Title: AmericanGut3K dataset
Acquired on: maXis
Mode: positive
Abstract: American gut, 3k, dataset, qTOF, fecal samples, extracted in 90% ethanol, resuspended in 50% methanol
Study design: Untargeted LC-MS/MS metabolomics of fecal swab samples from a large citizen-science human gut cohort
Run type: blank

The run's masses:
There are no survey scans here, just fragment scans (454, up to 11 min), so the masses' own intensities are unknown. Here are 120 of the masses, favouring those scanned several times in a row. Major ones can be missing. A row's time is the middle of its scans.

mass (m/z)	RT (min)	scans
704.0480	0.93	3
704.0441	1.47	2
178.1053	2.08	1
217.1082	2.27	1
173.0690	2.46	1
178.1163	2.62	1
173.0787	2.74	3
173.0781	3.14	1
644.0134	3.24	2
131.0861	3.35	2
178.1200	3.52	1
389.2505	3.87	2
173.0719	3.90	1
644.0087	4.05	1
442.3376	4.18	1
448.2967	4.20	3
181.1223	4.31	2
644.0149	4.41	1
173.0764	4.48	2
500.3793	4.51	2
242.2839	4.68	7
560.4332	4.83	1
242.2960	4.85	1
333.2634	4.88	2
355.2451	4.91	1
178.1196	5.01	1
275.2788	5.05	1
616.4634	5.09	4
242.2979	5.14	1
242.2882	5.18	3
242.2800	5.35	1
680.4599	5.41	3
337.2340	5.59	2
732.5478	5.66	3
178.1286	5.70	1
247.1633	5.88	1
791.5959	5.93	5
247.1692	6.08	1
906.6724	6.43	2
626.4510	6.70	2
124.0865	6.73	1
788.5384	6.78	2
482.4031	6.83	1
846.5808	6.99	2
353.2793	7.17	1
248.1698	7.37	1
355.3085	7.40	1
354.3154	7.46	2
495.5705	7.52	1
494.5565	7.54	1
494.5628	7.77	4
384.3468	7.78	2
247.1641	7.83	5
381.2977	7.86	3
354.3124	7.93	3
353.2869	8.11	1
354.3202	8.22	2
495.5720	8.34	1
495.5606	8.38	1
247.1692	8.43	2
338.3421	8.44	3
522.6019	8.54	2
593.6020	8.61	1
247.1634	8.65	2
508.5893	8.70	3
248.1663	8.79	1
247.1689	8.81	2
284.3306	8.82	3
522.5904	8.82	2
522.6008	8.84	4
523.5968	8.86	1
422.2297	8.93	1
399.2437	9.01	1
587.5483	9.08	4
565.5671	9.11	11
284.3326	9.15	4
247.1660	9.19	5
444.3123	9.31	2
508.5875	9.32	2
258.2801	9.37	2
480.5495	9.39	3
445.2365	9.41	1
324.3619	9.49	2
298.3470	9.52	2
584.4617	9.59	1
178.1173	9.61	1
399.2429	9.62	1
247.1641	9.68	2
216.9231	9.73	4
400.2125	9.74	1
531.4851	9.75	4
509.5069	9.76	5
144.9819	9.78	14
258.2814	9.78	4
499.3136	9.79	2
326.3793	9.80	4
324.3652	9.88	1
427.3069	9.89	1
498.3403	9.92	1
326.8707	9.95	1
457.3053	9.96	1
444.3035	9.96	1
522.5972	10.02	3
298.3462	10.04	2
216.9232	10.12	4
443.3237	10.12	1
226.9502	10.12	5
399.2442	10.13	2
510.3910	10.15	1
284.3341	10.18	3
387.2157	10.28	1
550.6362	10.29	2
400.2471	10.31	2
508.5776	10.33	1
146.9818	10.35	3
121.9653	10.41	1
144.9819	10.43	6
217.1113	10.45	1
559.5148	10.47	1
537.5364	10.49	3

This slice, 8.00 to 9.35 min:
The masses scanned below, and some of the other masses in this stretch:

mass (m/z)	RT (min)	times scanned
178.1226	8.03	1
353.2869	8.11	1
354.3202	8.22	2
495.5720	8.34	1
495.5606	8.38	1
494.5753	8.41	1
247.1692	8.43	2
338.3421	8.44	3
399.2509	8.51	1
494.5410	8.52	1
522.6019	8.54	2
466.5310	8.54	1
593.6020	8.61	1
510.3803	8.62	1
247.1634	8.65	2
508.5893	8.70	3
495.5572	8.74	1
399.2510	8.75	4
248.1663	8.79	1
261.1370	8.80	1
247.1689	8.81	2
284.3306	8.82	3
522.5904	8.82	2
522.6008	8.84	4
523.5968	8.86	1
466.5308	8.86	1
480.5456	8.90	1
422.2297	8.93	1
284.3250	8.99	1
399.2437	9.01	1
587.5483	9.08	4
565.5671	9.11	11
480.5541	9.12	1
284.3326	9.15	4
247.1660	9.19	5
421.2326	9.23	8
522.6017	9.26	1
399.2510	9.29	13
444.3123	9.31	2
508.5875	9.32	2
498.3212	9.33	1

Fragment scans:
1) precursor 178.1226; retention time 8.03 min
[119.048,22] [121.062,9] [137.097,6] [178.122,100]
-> Ion formula C11H16NO+; adduct and structure open.
Peak formulas, by exact mass:
  178.122: C11H16NO+ precursor
  119.048: C8H7O+ (loss of C3H9N)

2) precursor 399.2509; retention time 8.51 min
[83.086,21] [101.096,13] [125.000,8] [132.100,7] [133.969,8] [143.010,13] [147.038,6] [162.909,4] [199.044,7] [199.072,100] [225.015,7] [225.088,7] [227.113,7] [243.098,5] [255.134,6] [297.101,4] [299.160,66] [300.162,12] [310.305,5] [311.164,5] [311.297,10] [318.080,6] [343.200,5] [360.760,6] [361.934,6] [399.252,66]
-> Formula C18H39O7P, ion [M+H]+. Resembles Tri(butoxyethyl)phosphate (CCCCOCCOP(=O)(OCCOCCCC)OCCOCCCC) but not peak for peak; possibly an isomer.
Peak formulas, by exact mass:
  399.252: C18H40O7P+ precursor
  299.160: C12H28O6P+
  255.134: C10H24O5P+
  243.098: C8H20O6P+
  225.088: C8H18O5P+
  199.072: C6H16O5P+
  143.010: C2H8O5P+
  125.000: C2H6O4P+
  101.096: C6H13O+
  83.086: C6H11+

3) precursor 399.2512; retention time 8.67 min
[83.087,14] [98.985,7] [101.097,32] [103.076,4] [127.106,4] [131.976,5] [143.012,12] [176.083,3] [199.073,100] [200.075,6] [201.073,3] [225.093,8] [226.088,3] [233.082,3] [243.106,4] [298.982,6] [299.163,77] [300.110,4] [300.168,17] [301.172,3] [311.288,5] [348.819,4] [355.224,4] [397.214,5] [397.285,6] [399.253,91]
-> Formula C18H39O7P, ion [M+H]+. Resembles Tri(butoxyethyl)phosphate (CCCCOCCOP(=O)(OCCOCCCC)OCCOCCCC) but not peak for peak; possibly an isomer.
Peak formulas, by exact mass:
  399.253: C18H40O7P+ precursor
  299.163: C12H28O6P+
  199.073: C6H16O5P+
  101.097: C6H13O+

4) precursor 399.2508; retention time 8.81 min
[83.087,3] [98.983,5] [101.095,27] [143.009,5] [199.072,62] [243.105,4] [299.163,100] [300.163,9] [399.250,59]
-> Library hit: Tri(butoxyethyl)phosphate; C18H39O7P; [M+H]+; CCCCOCCOP(=O)(OCCOCCCC)OCCOCCCC. No standard was run, so an isomer is possible.
Peak formulas, by exact mass:
  399.250: C18H40O7P+ precursor
  299.163: C12H28O6P+ (*OP(=O)(OCCOCCCC)OCCOCCCC)
  199.072: C6H16O5P+
  101.095: C6H13O+ (*CCOCCCC)
  98.983: H4O4P+

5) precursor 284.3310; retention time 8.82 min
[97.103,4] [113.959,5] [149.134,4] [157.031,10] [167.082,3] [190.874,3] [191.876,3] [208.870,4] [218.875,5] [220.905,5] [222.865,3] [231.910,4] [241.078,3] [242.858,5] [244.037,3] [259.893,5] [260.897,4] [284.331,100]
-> Best ion formula, uncertain: C19H42N+. A better scan would help confirm this.

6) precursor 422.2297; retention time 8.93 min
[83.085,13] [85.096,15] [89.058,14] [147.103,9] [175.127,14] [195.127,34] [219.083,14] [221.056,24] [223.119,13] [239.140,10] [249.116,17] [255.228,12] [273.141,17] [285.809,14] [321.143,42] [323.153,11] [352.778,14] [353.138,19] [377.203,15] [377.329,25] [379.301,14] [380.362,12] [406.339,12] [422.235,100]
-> Best ion formula, uncertain: C17H38NNaO7P+. A better scan would help confirm this.

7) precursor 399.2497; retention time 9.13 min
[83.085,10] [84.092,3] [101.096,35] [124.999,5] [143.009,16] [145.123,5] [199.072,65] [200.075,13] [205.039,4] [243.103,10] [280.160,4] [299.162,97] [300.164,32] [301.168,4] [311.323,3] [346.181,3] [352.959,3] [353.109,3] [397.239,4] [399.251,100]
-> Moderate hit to Tri(butoxyethyl)phosphate, C(CC)COCCOP(=O)(OCCOCCCC)OCCOCCCC; C18H39O7P as [M+H]+. The formula is firmer than the structure.
Peak formulas, by exact mass:
  399.251: C18H40O7P+ precursor
  299.162: C12H28O6P+
  199.072: C6H16O5P+
  124.999: C2H6O4P+
  101.096: C6H13O+
  83.085: C6H11+

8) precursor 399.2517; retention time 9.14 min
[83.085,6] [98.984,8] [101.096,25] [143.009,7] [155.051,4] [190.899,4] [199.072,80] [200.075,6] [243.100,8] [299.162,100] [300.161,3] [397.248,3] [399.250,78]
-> Putatively Tri(butoxyethyl)phosphate (C18H39O7P, [M+H]+): CCCCOCCOP(=O)(OCCOCCCC)OCCOCCCC.
Peak formulas, by exact mass:
  399.250: C18H40O7P+ precursor
  299.162: C12H28O6P+ (*OP(=O)(OCCOCCCC)OCCOCCCC)
  243.100: C8H20O6P+
  199.072: C6H16O5P+
  101.096: C6H13O+ (*CCOCCCC)
  98.984: H4O4P+
  83.085: C6H11+

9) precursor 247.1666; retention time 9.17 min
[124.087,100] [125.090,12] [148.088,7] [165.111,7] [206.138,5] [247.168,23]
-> Best ion formula, uncertain: C12H19N6+. A better scan would help confirm this.
Peak formulas, by exact mass:
  247.168: C12H19N6+ precursor
  148.088: C8H10N3+ (loss of C4H9N3)
  124.087: C6H10N3+

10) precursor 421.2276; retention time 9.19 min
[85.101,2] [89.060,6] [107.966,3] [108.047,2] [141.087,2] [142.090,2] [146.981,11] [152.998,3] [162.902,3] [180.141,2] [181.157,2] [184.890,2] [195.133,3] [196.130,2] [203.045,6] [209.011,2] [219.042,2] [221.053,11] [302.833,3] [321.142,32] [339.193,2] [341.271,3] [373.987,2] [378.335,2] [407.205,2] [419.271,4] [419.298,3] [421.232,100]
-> Small ions: 89.060 C4H9O2+, 85.101 C6H13+. No formula scored well. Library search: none.

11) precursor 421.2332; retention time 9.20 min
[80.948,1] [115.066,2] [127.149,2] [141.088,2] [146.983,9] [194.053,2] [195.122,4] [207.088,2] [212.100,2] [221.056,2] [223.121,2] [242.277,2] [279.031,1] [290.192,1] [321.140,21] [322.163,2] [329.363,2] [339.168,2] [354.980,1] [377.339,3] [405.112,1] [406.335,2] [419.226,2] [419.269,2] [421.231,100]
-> Best ion formula, uncertain: C18H39NaO7P+. A better scan would help confirm this.

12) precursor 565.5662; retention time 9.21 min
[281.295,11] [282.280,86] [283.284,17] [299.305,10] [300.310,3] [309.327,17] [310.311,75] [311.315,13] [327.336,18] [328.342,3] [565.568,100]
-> Likely N-[2-(hexadecanoylamino)ethyl]octadecanamide, CCCCCCCCCCCCCCCCCC(=O)NCCNC(=O)CCCCCCCCCCCCCCC or a close isomer (C36H72N2O2, [M+H]+). Likely class: Fatty Acyls.
Peak formulas, by exact mass:
  565.568: C36H73N2O2+ precursor
  327.336: C20H43N2O+
  310.311: C20H40NO+
  309.327: C20H41N2+
  299.305: C18H39N2O+
  282.280: C18H36NO+
  281.295: C18H37N2+

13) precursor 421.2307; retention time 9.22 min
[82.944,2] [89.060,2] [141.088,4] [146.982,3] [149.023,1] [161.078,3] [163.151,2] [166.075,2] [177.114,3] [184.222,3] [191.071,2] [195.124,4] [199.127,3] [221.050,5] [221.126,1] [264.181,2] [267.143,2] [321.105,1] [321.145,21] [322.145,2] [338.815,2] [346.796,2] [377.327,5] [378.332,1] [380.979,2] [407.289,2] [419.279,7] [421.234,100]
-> Best ion formula, uncertain: C18H39NaO7P+.

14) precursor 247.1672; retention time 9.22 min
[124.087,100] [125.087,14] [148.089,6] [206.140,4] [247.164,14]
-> Ion formula C12H19N6+; adduct and structure open. A better scan would help confirm this.
Peak formulas, by exact mass:
  247.164: C12H19N6+ precursor
  206.140: C10H16N5+ (loss of C2H3N)
  124.087: C6H10N3+

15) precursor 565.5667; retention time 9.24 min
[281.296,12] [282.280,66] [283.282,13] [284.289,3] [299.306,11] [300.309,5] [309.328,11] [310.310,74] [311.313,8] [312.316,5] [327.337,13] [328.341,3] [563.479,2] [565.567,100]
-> Likely N-[2-(hexadecanoylamino)ethyl]octadecanamide, CCCCCCCCCCCCCCCCCC(=O)NCCNC(=O)CCCCCCCCCCCCCCC or a close isomer (C36H72N2O2, [M+H]+). A better scan would help confirm this.
Peak formulas, by exact mass:
  565.567: C36H73N2O2+ precursor
  327.337: C20H43N2O+
  310.310: C20H40NO+
  299.306: C18H39N2O+
  282.280: C18H36NO+
  281.296: C18H37N2+

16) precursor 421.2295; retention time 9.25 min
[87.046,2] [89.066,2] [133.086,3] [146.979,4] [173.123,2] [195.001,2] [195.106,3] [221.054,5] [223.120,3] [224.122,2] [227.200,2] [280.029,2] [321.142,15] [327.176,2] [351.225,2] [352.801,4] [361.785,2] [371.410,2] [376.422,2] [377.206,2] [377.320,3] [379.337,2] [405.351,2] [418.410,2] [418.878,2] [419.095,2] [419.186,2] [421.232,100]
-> Ion formula C18H39NaO7P+; adduct and structure open. A better scan would help confirm this.

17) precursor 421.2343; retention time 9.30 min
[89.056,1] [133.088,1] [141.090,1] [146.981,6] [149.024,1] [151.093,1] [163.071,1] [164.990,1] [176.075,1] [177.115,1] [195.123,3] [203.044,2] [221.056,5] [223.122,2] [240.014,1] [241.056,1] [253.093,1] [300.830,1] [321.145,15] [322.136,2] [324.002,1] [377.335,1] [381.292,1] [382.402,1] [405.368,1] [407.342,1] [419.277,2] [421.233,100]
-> [M+Na]+ of C18H39O7P; best candidate, uncertain: Tri(butoxyethyl)phosphate, CCCCOCCOP(=O)(OCCOCCCC)OCCOCCCC.
Peak formulas, by exact mass:
  421.233: C18H39NaO7P+ precursor
  321.145: C12H27NaO6P+
  203.044: C6H13NaO4P+
  146.981: C2H5NaO4P+
  141.090: C8H13O2+
Possible structures for C18H39O7P [M+Na]+ (probability):
  0.63 Tri(butoxyethyl)phosphate, CCCCOCCOP(=O)(OCCOCCCC)OCCOCCCC
  0.37 something else

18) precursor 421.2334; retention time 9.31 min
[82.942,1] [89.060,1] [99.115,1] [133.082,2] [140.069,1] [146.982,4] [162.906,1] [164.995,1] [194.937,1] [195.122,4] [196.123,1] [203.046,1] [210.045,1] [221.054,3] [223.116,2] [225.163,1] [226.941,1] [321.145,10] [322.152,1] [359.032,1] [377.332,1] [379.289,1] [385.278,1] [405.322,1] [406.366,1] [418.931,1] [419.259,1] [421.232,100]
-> Ion formula C18H39NaO7P+; adduct and structure open.

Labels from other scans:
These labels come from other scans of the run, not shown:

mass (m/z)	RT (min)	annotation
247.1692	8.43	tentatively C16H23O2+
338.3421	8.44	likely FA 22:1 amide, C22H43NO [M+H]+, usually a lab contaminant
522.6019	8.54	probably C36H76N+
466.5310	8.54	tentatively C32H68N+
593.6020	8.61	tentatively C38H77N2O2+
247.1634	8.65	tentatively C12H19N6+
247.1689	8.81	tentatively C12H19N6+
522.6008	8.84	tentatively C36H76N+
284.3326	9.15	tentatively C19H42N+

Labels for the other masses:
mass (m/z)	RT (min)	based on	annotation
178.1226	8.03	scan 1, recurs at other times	C11H16NO+ (perhaps background, or a peak's tail)
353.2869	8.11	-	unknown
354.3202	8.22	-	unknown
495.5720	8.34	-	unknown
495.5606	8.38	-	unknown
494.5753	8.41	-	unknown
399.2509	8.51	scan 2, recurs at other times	tentatively Tri(butoxyethyl)phosphate or an isomer, C18H39O7P [M+H]+, usually a lab contaminant (perhaps background, or a peak's tail)
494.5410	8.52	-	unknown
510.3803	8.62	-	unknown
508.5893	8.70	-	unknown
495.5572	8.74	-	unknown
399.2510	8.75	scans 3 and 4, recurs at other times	putatively Tri(butoxyethyl)phosphate, C18H39O7P [M+H]+, usually a lab contaminant (perhaps background, or a peak's tail)
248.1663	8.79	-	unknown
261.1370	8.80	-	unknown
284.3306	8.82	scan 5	tentatively C19H42N+
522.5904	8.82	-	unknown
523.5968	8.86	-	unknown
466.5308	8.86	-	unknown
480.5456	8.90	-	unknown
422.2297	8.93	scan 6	tentatively C17H38NNaO7P+
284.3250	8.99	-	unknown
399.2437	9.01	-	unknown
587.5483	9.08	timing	probably [M+Na]+ of the molecule that gives 565.5671 (likely N-[2-(hexadecanoylamino)ethyl]octadecanamide or an isomer), usually a lab contaminant
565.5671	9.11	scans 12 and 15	likely N-[2-(hexadecanoylamino)ethyl]octadecanamide or an isomer, C36H72N2O2 [M+H]+, usually a lab contaminant
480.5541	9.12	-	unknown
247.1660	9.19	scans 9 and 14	tentatively C12H19N6+
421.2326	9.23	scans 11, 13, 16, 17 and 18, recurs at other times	tentatively Tri(butoxyethyl)phosphate, C18H39O7P [M+Na]+, usually a lab contaminant (perhaps background, or a peak's tail)
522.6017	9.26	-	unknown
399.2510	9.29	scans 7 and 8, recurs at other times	putatively Tri(butoxyethyl)phosphate, C18H39O7P [M+H]+, usually a lab contaminant (perhaps background, or a peak's tail)
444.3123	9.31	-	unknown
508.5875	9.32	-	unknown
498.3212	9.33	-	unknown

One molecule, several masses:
- At 9.11 min, 2 masses probably come from one molecule, likely N-[2-(hexadecanoylamino)ethyl]octadecanamide or an isomer (C36H72N2O2), usually a lab contaminant: 565.5671 [M+H]+ and 587.5483 [M+Na]+.